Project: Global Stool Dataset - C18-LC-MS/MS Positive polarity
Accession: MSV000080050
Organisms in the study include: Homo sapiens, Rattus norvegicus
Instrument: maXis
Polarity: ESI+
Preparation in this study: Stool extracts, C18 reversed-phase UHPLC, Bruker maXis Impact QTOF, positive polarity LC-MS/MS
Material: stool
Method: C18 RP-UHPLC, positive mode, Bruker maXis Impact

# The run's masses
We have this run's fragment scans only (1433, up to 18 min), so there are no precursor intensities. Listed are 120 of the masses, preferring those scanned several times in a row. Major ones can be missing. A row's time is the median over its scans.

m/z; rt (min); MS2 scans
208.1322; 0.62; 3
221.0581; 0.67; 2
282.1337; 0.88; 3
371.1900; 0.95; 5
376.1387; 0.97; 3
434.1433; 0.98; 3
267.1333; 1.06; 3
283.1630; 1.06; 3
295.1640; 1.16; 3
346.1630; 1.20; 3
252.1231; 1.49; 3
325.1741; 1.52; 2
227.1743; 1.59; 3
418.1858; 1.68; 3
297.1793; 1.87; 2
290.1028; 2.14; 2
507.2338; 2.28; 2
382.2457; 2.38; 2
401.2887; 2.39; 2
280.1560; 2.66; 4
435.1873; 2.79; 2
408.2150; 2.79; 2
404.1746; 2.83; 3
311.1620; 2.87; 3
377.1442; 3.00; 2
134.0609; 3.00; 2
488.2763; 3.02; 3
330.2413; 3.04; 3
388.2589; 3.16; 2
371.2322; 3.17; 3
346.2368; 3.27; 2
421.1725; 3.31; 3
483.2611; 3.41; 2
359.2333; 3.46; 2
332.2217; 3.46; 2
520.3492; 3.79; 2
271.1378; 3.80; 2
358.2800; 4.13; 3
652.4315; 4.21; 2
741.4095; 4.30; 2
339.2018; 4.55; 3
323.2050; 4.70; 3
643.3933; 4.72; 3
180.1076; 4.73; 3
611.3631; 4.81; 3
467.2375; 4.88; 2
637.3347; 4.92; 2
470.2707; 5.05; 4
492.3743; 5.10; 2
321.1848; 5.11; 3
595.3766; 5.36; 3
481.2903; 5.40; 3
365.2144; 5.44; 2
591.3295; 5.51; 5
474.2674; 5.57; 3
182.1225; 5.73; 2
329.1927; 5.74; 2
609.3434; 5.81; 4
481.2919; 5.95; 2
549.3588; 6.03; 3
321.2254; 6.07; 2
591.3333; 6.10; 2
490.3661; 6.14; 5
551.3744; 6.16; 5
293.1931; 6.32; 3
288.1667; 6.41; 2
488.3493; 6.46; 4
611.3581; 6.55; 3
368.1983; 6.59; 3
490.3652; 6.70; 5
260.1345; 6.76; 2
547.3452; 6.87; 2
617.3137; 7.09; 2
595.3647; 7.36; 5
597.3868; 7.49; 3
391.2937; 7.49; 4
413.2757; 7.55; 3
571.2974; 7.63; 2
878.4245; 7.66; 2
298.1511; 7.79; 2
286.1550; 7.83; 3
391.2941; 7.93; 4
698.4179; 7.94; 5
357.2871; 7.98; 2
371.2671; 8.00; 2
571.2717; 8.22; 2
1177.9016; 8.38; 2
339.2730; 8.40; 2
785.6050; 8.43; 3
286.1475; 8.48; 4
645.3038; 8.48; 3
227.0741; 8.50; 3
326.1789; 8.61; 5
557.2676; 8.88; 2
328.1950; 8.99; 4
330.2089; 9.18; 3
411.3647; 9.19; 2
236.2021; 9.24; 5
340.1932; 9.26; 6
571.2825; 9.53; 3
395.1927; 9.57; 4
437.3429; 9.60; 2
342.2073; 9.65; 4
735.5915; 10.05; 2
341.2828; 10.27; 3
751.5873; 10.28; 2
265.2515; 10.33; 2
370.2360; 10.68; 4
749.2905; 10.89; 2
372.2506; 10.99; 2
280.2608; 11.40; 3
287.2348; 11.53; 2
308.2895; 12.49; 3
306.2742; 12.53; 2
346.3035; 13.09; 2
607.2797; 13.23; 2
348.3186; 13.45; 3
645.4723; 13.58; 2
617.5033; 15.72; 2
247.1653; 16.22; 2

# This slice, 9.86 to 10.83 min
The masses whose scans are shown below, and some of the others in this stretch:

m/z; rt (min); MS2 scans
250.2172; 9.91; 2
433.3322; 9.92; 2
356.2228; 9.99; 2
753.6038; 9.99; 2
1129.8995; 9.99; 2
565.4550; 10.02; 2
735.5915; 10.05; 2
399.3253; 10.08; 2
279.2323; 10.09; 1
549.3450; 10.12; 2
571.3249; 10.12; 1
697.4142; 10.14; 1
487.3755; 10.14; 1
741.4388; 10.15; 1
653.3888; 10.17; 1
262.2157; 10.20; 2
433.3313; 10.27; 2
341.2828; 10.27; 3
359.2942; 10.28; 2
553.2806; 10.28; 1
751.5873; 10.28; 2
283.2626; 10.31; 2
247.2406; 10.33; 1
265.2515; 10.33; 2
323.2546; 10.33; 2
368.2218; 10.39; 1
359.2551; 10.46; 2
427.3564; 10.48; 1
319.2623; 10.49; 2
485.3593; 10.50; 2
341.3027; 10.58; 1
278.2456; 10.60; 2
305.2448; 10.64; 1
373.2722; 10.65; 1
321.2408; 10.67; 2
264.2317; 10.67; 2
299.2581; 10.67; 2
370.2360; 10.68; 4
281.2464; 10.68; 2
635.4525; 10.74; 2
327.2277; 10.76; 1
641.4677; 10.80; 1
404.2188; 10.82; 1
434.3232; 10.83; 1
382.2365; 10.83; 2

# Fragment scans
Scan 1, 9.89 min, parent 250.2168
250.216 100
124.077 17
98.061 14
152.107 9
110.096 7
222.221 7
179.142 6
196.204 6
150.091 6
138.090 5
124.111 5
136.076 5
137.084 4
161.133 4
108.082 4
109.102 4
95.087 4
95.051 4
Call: The ion is C16H28NO+. (p = 1.00).
Fragment ions:
  m/z 98.061 C5H8NO+ (C11H20 lost)
  m/z 108.082 C7H10N+ (C9H18O lost)
  m/z 109.102 C8H13+ (C8H15NO lost)
  m/z 110.096 C7H12N+ (C9H16O lost)
  m/z 124.111 C8H14N+ (C8H14O lost)
  m/z 136.076 C8H10NO+ (C8H18 lost)
  m/z 138.090 C8H12NO+ (C8H16 lost)
  m/z 150.091 C9H12NO+ (C7H16 lost)
  m/z 152.107 C9H14NO+ (C7H14 lost)
  m/z 161.133 C12H17+ (C4H11NO lost)
  m/z 179.142 C12H19O+ (C4H9N lost)
  m/z 196.204 C13H26N+ (C3H2O lost)
  m/z 222.221 C15H28N+ (CO lost)
  m/z 250.216 C16H28NO+ (precursor)

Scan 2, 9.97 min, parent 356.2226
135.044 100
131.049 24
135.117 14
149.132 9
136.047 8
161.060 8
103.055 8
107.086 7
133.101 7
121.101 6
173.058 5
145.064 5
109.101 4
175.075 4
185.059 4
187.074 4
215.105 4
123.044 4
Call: The ion is C22H30NO3+. (p = 1.00).
Fragment ions:
  m/z 103.055 C8H7+
  m/z 107.086 C8H11+
  m/z 109.101 C8H13+
  m/z 121.101 C9H13+
  m/z 131.049 C9H7O+
  m/z 133.101 C10H13+
  m/z 135.044 C8H7O2+
  m/z 135.117 C10H15+
  m/z 145.064 C10H9O+
  m/z 149.132 C11H17+
  m/z 161.060 C10H9O2+ (C12H21NO lost)
  m/z 173.058 C11H9O2+ (C11H21NO lost)

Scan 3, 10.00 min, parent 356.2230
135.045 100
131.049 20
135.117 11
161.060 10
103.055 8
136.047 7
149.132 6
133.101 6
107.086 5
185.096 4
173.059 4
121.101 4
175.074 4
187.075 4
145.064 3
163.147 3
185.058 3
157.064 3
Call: The ion is C22H30NO3+. (p = 1.00). Class: Benzodioxoles.
Fragment ions:
  m/z 103.055 C8H7+
  m/z 107.086 C8H11+
  m/z 131.049 C9H7O+
  m/z 133.101 C10H13+
  m/z 135.045 C8H7O2+
  m/z 135.117 C10H15+
  m/z 149.132 C11H17+
  m/z 161.060 C10H9O2+ (C12H21NO lost)
  m/z 173.059 C11H9O2+ (C11H21NO lost)
  m/z 185.096 C13H13O+ (C9H17NO2 lost)

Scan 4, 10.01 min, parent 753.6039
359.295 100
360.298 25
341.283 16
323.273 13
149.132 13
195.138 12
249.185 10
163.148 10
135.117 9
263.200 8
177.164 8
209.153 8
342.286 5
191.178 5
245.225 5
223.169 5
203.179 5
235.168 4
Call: The ion is C48H81O6+. (p = 1.00). Class: Steroids and steroid derivatives.
Fragment ions:
  m/z 135.117 C10H15+
  m/z 149.132 C11H17+
  m/z 163.148 C12H19+
  m/z 177.164 C13H21+
  m/z 191.178 C14H23+
  m/z 195.138 C12H19O2+
  m/z 203.179 C15H23+
  m/z 209.153 C13H21O2+
  m/z 223.169 C14H23O2+
  m/z 235.168 C15H23O2+
  m/z 245.225 C18H29+
  m/z 249.185 C16H25O2+
  m/z 263.200 C17H27O2+
  m/z 323.273 C24H35+
  m/z 341.283 C24H37O+
  m/z 359.295 C24H39O2+

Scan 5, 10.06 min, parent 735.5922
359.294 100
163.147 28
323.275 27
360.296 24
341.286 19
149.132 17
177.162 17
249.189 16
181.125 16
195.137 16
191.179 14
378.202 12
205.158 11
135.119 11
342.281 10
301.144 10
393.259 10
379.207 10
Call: [M+H]+ of C48H78O5; a weak lead is CC(CCC(=O)OC1CCC2(C)C(CCC3C2CCC2(C)C(C(C)CCC(=O)O)CCC32)C1)C1CCC2C3CCC4CC(O)CCC4(C)C3CCC12C or something close to it. (p = 0.51).
Possible structures for C48H78O5 [M+H]+ (probability):
  CC(CCC(=O)OC1CCC2(C)C(CCC3C2CCC2(C)C(C(C)CCC(=O)O)CCC32)C1)C1CCC2C3CCC4CC(O)CCC4(C)C3CCC12C, p=0.25
  CC(CCC(=O)OC(=O)CCC(C)C1CCC2C3CCC4CC(O)CCC4(C)C3CCC12C)C1CCC2C3CCC4CC(O)CCC4(C)C3CCC12C, p=0.04
  other, p=0.71
Fragment ions:
  m/z 149.132 C11H17+
  m/z 163.147 C12H19+
  m/z 177.162 C13H21+
  m/z 191.179 C14H23+
  m/z 195.137 C12H19O2+
  m/z 205.158 C14H21O+
  m/z 301.144 C18H21O4+
  m/z 323.275 C24H35+
  m/z 341.286 C24H37O+
  m/z 359.294 C24H39O2+

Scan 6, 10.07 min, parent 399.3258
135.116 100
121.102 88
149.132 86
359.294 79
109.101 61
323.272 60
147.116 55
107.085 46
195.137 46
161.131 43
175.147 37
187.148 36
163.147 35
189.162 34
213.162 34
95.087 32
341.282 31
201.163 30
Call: The ion is C27H43O2+. (p = 1.00).
Fragment ions:
  m/z 107.085 C8H11+
  m/z 109.101 C8H13+
  m/z 121.102 C9H13+
  m/z 135.116 C10H15+
  m/z 147.116 C11H15+
  m/z 149.132 C11H17+
  m/z 161.131 C12H17+
  m/z 163.147 C12H19+
  m/z 175.147 C13H19+
  m/z 187.148 C14H19+
  m/z 189.162 C14H21+
  m/z 195.137 C12H19O2+
  m/z 201.163 C15H21+ (C12H22O2 lost)
  m/z 213.162 C16H21+ (C11H22O2 lost)
  m/z 323.272 C24H35+ (C3H8O2 lost)
  m/z 341.282 C24H37O+ (C3H6O lost)
  m/z 359.294 C24H39O2+ (C3H4 lost)

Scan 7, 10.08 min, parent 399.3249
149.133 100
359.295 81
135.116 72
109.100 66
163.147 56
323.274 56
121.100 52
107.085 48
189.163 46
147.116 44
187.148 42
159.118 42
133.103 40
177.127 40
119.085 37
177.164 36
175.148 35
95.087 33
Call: The ion is C27H43O2+. (p = 1.00). Class: Steroids and steroid derivatives.
Fragment ions:
  m/z 107.085 C8H11+
  m/z 109.100 C8H13+
  m/z 119.085 C9H11+
  m/z 121.100 C9H13+
  m/z 135.116 C10H15+
  m/z 147.116 C11H15+
  m/z 149.133 C11H17+
  m/z 163.147 C12H19+
  m/z 175.148 C13H19+
  m/z 177.127 C12H17O+
  m/z 177.164 C13H21+
  m/z 187.148 C14H19+
  m/z 189.163 C14H21+
  m/z 323.274 C24H35+ (C3H8O2 lost)
  m/z 359.295 C24H39O2+ (C3H4 lost)

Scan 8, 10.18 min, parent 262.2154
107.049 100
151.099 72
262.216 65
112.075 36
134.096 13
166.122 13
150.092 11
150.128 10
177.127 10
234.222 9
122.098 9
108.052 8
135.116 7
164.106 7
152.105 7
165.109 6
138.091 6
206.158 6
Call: A weak lead: FA 12:3 amide of piperidine, C17H27NO, [M+H]+. (p = 0.79).
Fragment ions:
  m/z 107.049 C7H7O+ (C10H21N lost)
  m/z 112.075 C6H10NO+ (C11H18 lost)
  m/z 134.096 C9H12N+ (C8H16O lost)
  m/z 135.116 C10H15+ (C7H13NO lost)
  m/z 138.091 C8H12NO+ (C9H16 lost)
  m/z 150.092 C9H12NO+ (C8H16 lost)
  m/z 150.128 C10H16N+ (C7H12O lost)
  m/z 164.106 C10H14NO+ (C7H14 lost)
  m/z 166.122 C10H16NO+ (C7H12 lost)
  m/z 177.127 C12H17O+ (C5H11N lost)
  m/z 234.222 C16H28N+ (CO lost)
  m/z 262.216 C17H28NO+ (precursor)

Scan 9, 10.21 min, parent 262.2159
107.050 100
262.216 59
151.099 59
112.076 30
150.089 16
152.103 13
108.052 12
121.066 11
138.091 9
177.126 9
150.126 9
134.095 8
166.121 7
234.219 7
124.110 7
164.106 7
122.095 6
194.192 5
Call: A weak lead: FA 12:3 amide of piperidine, C17H27NO, [M+H]+. (p = 0.79).
Fragment ions:
  m/z 107.050 C7H7O+ (C10H21N lost)
  m/z 112.076 C6H10NO+ (C11H18 lost)
  m/z 134.095 C9H12N+ (C8H16O lost)
  m/z 138.091 C8H12NO+ (C9H16 lost)
  m/z 164.106 C10H14NO+ (C7H14 lost)
  m/z 166.121 C10H16NO+ (C7H12 lost)
  m/z 177.126 C12H17O+ (C5H11N lost)
  m/z 234.219 C16H28N+ (CO lost)
  m/z 262.216 C17H28NO+ (precursor)

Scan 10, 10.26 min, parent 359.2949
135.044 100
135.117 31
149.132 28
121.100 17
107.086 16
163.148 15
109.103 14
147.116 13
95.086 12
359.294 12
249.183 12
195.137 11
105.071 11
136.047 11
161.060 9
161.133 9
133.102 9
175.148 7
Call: The ion is C24H39O2+. (p = 1.00). Class: Steroids and steroid derivatives.
Fragment ions:
  m/z 95.086 C7H11+
  m/z 105.071 C8H9+
  m/z 107.086 C8H11+
  m/z 121.100 C9H13+
  m/z 133.102 C10H13+
  m/z 135.044 C8H7O2+
  m/z 135.117 C10H15+
  m/z 147.116 C11H15+
  m/z 149.132 C11H17+
  m/z 161.060 C10H9O2+ (C14H30 lost)
  m/z 161.133 C12H17+ (C12H22O2 lost)
  m/z 163.148 C12H19+ (C12H20O2 lost)
  m/z 175.148 C13H19+ (C11H20O2 lost)
  m/z 195.137 C12H19O2+ (C12H20 lost)
  m/z 249.183 C16H25O2+ (C8H14 lost)
  m/z 359.294 C24H39O2+ (precursor)

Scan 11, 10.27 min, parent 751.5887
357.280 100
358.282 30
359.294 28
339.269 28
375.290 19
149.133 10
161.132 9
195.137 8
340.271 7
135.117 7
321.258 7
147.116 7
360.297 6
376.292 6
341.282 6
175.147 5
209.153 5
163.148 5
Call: Ion C48H79O6+, likely [M+H]+ of C48H78O6; structure open. (p = 0.82). Class: Steroids and steroid derivatives.
Possible structures for C48H78O6 [M+H]+ (probability):
  CC(CCC(=O)O)C1CCC2C3CCC4CC(OC(=O)CCC(C)C5CCC6C7CC(O)C8CC(O)CCC8(C)C7CCC56C)CCC4(C)C3CCC12C, p=0.12
  CC(CCC(=O)OC1CCC2(C)C(CCC3C2CC(O)C2(C)C(C(C)CCC(=O)O)CCC32)C1)C1CCC2C3CCC4CC(O)CCC4(C)C3CCC12C, p=0.09
  CC(CCC(=O)O)C1CCC2C3CCC4CC(OC(=O)CCC(C)C5CCC6C7CCC8CC(O)CCC8(C)C7CC(O)C56C)CCC4(C)C3CCC12C, p=0.08
  CC(CCC(=O)OC1CCC2(C)C(C1)CC(O)C1C2CCC2(C)C(C(C)CCC(=O)O)CCC12)C1CCC2C3CCC4CC(O)CCC4(C)C3CCC12C (in silico), p=0.06
  CC(CCC(=O)O)C1CCC2C3CCC4CC(OC(=O)CCC(C)C5CCC6C7C(O)CC8CC(O)CCC8(C)C7CCC56C)CCC4(C)C3CCC12C, p=0.05
  other, p=0.60
Fragment ions:
  m/z 135.117 C10H15+
  m/z 147.116 C11H15+
  m/z 149.133 C11H17+
  m/z 161.132 C12H17+
  m/z 163.148 C12H19+
  m/z 175.147 C13H19+
  m/z 195.137 C12H19O2+
  m/z 209.153 C13H21O2+
  m/z 321.258 C24H33+
  m/z 339.269 C24H35O+
  m/z 341.282 C24H37O+
  m/z 357.280 C24H37O2+
  m/z 359.294 C24H39O2+
  m/z 375.290 C24H39O3+

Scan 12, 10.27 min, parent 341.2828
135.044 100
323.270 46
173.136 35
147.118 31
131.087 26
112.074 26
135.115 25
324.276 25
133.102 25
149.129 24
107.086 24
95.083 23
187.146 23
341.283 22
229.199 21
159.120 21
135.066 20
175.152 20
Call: The ion is C24H37O+. Some main peaks are unassigned, so the spectrum may be mixed.

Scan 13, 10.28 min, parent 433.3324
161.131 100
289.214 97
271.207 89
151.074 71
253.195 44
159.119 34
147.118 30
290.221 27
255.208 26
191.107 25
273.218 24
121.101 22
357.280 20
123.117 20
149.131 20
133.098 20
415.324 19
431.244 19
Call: [M+H]+ of C27H44O4; a weak lead is Rockogenin, CC1CCC2(OC1)OC1CC3C4CCC5CC(O)CCC5(C)C4CC(O)C3(C)C1C2C or something close to it. (p = 0.51).
Fragment ions:
  m/z 121.101 C9H13+
  m/z 123.117 C9H15+
  m/z 151.074 C9H11O2+
  m/z 161.131 C12H17+
  m/z 191.107 C12H15O2+
  m/z 255.208 C19H27+ (C8H18O4 lost)
  m/z 271.207 C19H27O+ (C8H18O3 lost)
  m/z 289.214 C19H29O2+ (C8H16O2 lost)
  m/z 357.280 C24H37O2+ (C3H8O2 lost)

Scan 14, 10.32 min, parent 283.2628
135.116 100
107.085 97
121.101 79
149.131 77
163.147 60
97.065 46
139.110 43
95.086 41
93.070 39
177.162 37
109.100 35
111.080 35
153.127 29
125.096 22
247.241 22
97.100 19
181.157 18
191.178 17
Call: The ion is C18H35O2+. (p = 1.00).
Fragment ions:
  m/z 93.070 C7H9+
  m/z 95.086 C7H11+ (C11H24O2 lost)
  m/z 97.065 C6H9O+ (C12H26O lost)
  m/z 97.100 C7H13+ (C11H22O2 lost)
  m/z 107.085 C8H11+
  m/z 109.100 C8H13+ (C10H22O2 lost)
  m/z 111.080 C7H11O+ (C11H24O lost)
  m/z 121.101 C9H13+
  m/z 125.096 C8H13O+ (C10H22O lost)
  m/z 135.116 C10H15+
  m/z 149.131 C11H17+
  m/z 153.127 C10H17O+ (C8H18O lost)
  m/z 181.157 C12H21O+ (C6H14O lost)
  m/z 247.241 C18H31+ (2 H2O lost)

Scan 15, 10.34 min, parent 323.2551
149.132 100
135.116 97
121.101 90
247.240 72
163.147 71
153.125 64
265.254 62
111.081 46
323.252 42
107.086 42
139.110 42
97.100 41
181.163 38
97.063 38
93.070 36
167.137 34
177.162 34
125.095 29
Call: Tentative composition C18H36NaO3+. (p = 0.75).
Possible structures for C18H36O3 [M+Na]+ (probability):
  18-hydroxyoctadecanoic acid, O=C(O)CCCCCCCCCCCCCCCCCO, p=0.24
  10(S)-Hydroxyoctadecanoic acid, CCCCCCCCC(O)CCCCCCCCC(=O)O, p=0.11
  9-hydroxy-octadecanoate, CCCCCCCCCC(O)CCCCCCCC(=O)O, p=0.04
  11-Hydroxystearic acid, CCCCCCCC(O)CCCCCCCCCC(=O)O, p=0.04
  other, p=0.57
Fragment ions:
  m/z 93.070 C7H9+
  m/z 97.063 C4H10NaO+
  m/z 97.100 C7H13+
  m/z 107.086 C8H11+
  m/z 111.081 C7H11O+
  m/z 121.101 C9H13+
  m/z 125.095 C8H13O+
  m/z 135.116 C10H15+
  m/z 139.110 C7H16NaO+ (C11H20O2 lost)
  m/z 149.132 C11H17+
  m/z 153.125 C8H18NaO+ (C10H18O2 lost)
  m/z 323.252 C18H36NaO3+ (precursor)

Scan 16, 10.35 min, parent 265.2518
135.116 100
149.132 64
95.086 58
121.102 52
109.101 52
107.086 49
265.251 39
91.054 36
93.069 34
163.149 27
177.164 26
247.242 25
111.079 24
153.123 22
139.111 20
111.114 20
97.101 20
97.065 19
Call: Tentative composition C18H33O+. (p = 0.80).
Fragment ions:
  m/z 91.054 C7H7+
  m/z 93.069 C7H9+ (C11H24O lost)
  m/z 95.086 C7H11+ (C11H22O lost)
  m/z 97.065 C6H9O+ (C12H24 lost)
  m/z 97.101 C7H13+ (C11H20O lost)
  m/z 107.086 C8H11+ (C10H22O lost)
  m/z 109.101 C8H13+ (C10H20O lost)
  m/z 111.079 C7H11O+ (C11H22 lost)
  m/z 121.102 C9H13+ (C9H20O lost)
  m/z 135.116 C10H15+ (C8H18O lost)
  m/z 139.111 C9H15O+ (C9H18 lost)
  m/z 149.132 C11H17+ (C7H16O lost)
  m/z 163.149 C12H19+ (C6H14O lost)
  m/z 177.164 C13H21+ (C5H12O lost)
  m/z 247.242 C18H31+ (H2O lost)
  m/z 265.251 C18H33O+ (precursor)

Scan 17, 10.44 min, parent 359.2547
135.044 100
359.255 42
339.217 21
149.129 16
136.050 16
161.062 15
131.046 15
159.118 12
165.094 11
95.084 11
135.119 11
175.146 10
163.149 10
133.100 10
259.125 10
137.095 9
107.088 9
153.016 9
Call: Fragments with one fitting formula: 163.149 C12H19+.

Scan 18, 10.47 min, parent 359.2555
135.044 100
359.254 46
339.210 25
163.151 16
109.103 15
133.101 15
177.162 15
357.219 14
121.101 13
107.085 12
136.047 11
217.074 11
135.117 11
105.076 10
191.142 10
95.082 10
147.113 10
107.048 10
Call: Fragments with one fitting formula: 135.117 C10H15+, 133.101 C10H13+, 121.101 C9H13+, 107.085 C8H11+.

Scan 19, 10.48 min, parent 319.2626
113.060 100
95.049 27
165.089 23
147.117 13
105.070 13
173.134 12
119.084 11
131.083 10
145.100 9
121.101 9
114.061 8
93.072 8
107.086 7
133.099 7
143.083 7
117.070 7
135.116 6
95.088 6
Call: The ion is C21H35O2+. (p = 0.98).
Fragment ions:
  m/z 95.049 C6H7O+
  m/z 105.070 C8H9+
  m/z 107.086 C8H11+
  m/z 113.060 C6H9O2+
  m/z 117.070 C9H9+
  m/z 119.084 C9H11+
  m/z 121.101 C9H13+ (C12H22O2 lost)
  m/z 135.116 C10H15+ (C11H20O2 lost)
  m/z 145.100 C11H13+ (C10H22O2 lost)
  m/z 147.117 C11H15+ (C10H20O2 lost)
  m/z 165.089 C10H13O2+ (C11H22 lost)

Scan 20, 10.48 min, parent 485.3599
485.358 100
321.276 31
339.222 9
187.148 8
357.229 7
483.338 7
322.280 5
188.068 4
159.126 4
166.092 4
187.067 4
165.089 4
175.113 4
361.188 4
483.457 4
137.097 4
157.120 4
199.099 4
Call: Tentative composition C31H49O4+. This scan alone may not settle the call.

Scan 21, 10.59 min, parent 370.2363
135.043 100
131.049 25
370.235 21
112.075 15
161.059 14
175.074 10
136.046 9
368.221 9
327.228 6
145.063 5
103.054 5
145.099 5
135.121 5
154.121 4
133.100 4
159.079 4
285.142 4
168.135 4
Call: Ion C23H32NO3+, likely [M+H]+ of C23H31NO3; structure open. (p = 0.88). Class: Benzodioxoles.
Possible structures for C23H31NO3 [M+H]+ (probability):
  O=C(CCC=CCCCCC=Cc1ccc2c(c1)OCO2)N1CCCCC1 (in silico), p=0.15
  other, p=0.85
Fragment ions:
  m/z 103.054 C8H7+
  m/z 112.075 C6H10NO+
  m/z 131.049 C9H7O+
  m/z 133.100 C10H13+
  m/z 135.043 C8H7O2+
  m/z 145.063 C10H9O+
  m/z 154.121 C9H16NO+
  m/z 161.059 C10H9O2+
  m/z 175.074 C11H11O2+ (C12H21NO lost)
  m/z 327.228 C22H31O2+ (HNCO lost)
  m/z 370.235 C23H32NO3+ (precursor)

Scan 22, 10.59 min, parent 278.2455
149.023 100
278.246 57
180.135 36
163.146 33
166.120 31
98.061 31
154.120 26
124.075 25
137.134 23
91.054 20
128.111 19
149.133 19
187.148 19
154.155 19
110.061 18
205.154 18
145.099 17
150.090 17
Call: Fragments with one fitting formula: 91.054 C7H7+.

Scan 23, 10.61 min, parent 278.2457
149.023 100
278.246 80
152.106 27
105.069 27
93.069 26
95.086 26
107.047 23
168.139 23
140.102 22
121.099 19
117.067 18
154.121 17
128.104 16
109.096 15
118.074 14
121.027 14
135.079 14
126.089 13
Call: Fragments with one fitting formula: 93.069 C7H9+.

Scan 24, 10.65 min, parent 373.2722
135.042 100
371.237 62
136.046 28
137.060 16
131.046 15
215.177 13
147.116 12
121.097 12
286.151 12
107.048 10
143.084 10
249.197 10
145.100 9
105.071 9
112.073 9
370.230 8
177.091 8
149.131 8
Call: Tentative composition C24H37O3+. Some main peaks are unassigned, so the spectrum may be mixed.

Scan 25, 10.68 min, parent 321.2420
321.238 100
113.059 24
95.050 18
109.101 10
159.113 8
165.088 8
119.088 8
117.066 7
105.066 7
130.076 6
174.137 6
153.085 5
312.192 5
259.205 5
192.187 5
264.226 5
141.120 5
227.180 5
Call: Fragments with one fitting formula: 109.101 C8H13+, 95.050 C6H7O+. Ranked ion formulas (unconfirmed): C20H33O3+ 0.25.

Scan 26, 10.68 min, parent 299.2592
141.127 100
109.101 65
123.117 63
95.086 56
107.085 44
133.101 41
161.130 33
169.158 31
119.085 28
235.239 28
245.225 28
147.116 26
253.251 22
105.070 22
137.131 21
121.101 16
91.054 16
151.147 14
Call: Tentative composition C18H35O3+. (p = 0.90). Class: Fatty Acyls.
Fragment ions:
  m/z 91.054 C7H7+
  m/z 95.086 C7H11+
  m/z 105.070 C8H9+
  m/z 107.085 C8H11+
  m/z 109.101 C8H13+ (C10H22O3 lost)
  m/z 119.085 C9H11+
  m/z 121.101 C9H13+
  m/z 123.117 C9H15+ (C9H20O3 lost)
  m/z 133.101 C10H13+
  m/z 137.131 C10H17+ (C8H18O3 lost)
  m/z 141.127 C9H17O+ (C9H18O2 lost)
  m/z 147.116 C11H15+
  m/z 151.147 C11H19+ (C7H16O3 lost)
  m/z 169.158 C11H21O+ (C7H14O2 lost)
  m/z 245.225 C18H29+ (3 H2O lost)
  m/z 253.251 C17H33O+ (CH2O2 lost)

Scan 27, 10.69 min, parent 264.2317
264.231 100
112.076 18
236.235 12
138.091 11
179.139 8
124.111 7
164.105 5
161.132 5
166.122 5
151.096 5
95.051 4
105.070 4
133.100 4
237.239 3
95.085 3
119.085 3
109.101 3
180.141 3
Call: A weak lead: FA 12:2 amide of piperidine, C17H29NO, [M+H]+. (p = 0.52).
Fragment ions:
  m/z 95.085 C7H11+ (C10H19NO lost)
  m/z 105.070 C8H9+ (C9H21NO lost)
  m/z 109.101 C8H13+ (C9H17NO lost)
  m/z 112.076 C6H10NO+ (C11H20 lost)
  m/z 119.085 C9H11+ (C8H19NO lost)
  m/z 124.111 C8H14N+ (C9H16O lost)
  m/z 133.100 C10H13+ (C7H17NO lost)
  m/z 138.091 C8H12NO+ (C9H18 lost)
  m/z 161.132 C12H17+ (C5H13NO lost)
  m/z 166.122 C10H16NO+ (C7H14 lost)
  m/z 264.231 C17H30NO+ (precursor)

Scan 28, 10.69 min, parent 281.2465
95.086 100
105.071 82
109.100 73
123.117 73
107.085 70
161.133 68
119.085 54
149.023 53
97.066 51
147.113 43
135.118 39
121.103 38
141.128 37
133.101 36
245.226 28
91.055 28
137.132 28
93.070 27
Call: Tentative composition C18H33O2+. (p = 0.76).
Fragment ions:
  m/z 91.055 C7H7+
  m/z 93.070 C7H9+ (C11H24O2 lost)
  m/z 95.086 C7H11+ (C11H22O2 lost)
  m/z 107.085 C8H11+ (C10H22O2 lost)
  m/z 109.100 C8H13+ (C10H20O2 lost)
  m/z 119.085 C9H11+
  m/z 123.117 C9H15+ (C9H18O2 lost)
  m/z 133.101 C10H13+
  m/z 137.132 C10H17+ (C8H16O2 lost)
  m/z 141.128 C9H17O+ (C9H16O lost)
  m/z 245.226 C18H29+ (2 H2O lost)

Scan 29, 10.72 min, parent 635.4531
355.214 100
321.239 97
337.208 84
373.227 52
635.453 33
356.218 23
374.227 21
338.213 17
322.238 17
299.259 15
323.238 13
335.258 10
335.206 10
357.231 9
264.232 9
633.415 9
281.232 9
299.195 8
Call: No confident match or formula.

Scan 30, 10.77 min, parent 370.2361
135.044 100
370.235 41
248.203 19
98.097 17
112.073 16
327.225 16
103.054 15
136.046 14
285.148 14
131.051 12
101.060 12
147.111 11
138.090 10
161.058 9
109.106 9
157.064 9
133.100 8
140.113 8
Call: The ion is C23H32NO3+. (p = 0.92).
Fragment ions:
  m/z 98.097 C6H12N+
  m/z 101.060 C5H9O2+
  m/z 103.054 C8H7+
  m/z 133.100 C10H13+
  m/z 135.044 C8H7O2+
  m/z 157.064 C11H9O+
  m/z 161.058 C10H9O2+
  m/z 285.148 C18H21O3+ (C5H11N lost)
  m/z 370.235 C23H32NO3+ (precursor)

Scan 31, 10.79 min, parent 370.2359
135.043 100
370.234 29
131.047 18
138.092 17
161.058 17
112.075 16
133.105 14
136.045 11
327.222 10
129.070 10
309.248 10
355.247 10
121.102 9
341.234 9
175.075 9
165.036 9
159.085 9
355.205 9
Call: The ion is C23H32NO3+. (p = 0.93).
Fragment ions:
  m/z 112.075 C6H10NO+
  m/z 121.102 C9H13+
  m/z 129.070 C10H9+
  m/z 135.043 C8H7O2+
  m/z 138.092 C8H12NO+
  m/z 161.058 C10H9O2+
  m/z 175.075 C11H11O2+ (C12H21NO lost)
  m/z 370.234 C23H32NO3+ (precursor)

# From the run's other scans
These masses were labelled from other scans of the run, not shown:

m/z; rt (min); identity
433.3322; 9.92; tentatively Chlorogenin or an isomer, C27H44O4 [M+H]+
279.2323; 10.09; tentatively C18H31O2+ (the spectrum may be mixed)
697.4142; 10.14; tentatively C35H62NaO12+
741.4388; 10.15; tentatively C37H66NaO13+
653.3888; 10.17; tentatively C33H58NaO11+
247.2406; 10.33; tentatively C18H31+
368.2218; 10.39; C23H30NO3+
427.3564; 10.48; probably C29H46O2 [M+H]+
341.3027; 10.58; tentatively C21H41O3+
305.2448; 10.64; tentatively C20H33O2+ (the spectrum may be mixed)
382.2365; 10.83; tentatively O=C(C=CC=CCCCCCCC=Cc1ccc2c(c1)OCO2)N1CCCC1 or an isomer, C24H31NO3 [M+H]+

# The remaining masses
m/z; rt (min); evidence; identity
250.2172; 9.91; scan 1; C16H28NO+
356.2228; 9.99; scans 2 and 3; C22H30NO3+
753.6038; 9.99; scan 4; C48H81O6+
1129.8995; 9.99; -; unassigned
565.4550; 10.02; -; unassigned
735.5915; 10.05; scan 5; tentatively CC(CCC(=O)OC1CCC2(C)C(CCC3C2CCC2(C)C(C(C)CCC(=O)O)CCC32)C1)C1CCC2C3CCC4CC(O)CCC4(C)C3CCC12C or an isomer, C48H78O5 [M+H]+
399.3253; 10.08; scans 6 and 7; C27H43O2+
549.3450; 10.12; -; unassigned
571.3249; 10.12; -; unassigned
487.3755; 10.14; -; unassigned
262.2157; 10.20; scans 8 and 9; tentatively FA 12:3 amide of piperidine, C17H27NO [M+H]+
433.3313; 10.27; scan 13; tentatively Rockogenin or an isomer, C27H44O4 [M+H]+
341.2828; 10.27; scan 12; probably C24H37O+ (the spectrum may be mixed)
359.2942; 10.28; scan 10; C24H39O2+
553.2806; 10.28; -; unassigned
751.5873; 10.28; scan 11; probably C48H78O6 [M+H]+
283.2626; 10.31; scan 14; C18H35O2+
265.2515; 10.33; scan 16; tentatively C18H33O+
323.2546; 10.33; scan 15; tentatively C18H36NaO3+
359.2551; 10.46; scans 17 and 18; unassigned
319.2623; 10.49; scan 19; C21H35O2+
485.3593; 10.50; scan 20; tentatively C31H49O4+
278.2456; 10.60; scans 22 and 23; unassigned
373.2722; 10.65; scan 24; tentatively C24H37O3+ (the spectrum may be mixed)
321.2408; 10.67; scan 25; unassigned
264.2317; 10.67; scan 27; tentatively FA 12:2 amide of piperidine, C17H29NO [M+H]+
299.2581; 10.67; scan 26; tentatively C18H35O3+
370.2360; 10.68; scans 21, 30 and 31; probably C23H31NO3 [M+H]+
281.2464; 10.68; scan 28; tentatively C18H33O2+
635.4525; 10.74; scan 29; unassigned
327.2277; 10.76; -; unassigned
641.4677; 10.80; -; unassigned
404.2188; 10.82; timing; probably [M+Na]+ of the molecule that gives 382.2365 (tentatively O=C(C=CC=CCCCCCCC=Cc1ccc2c(c1)OCO2)N1CCCC1 or an isomer)
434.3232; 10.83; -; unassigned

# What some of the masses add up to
- At 10.83 min, 2 masses probably come from one molecule, tentatively O=C(C=CC=CCCCCCCC=Cc1ccc2c(c1)OCO2)N1CCCC1 or an isomer (C24H31NO3): 382.2365 [M+H]+ and 404.2188 [M+Na]+.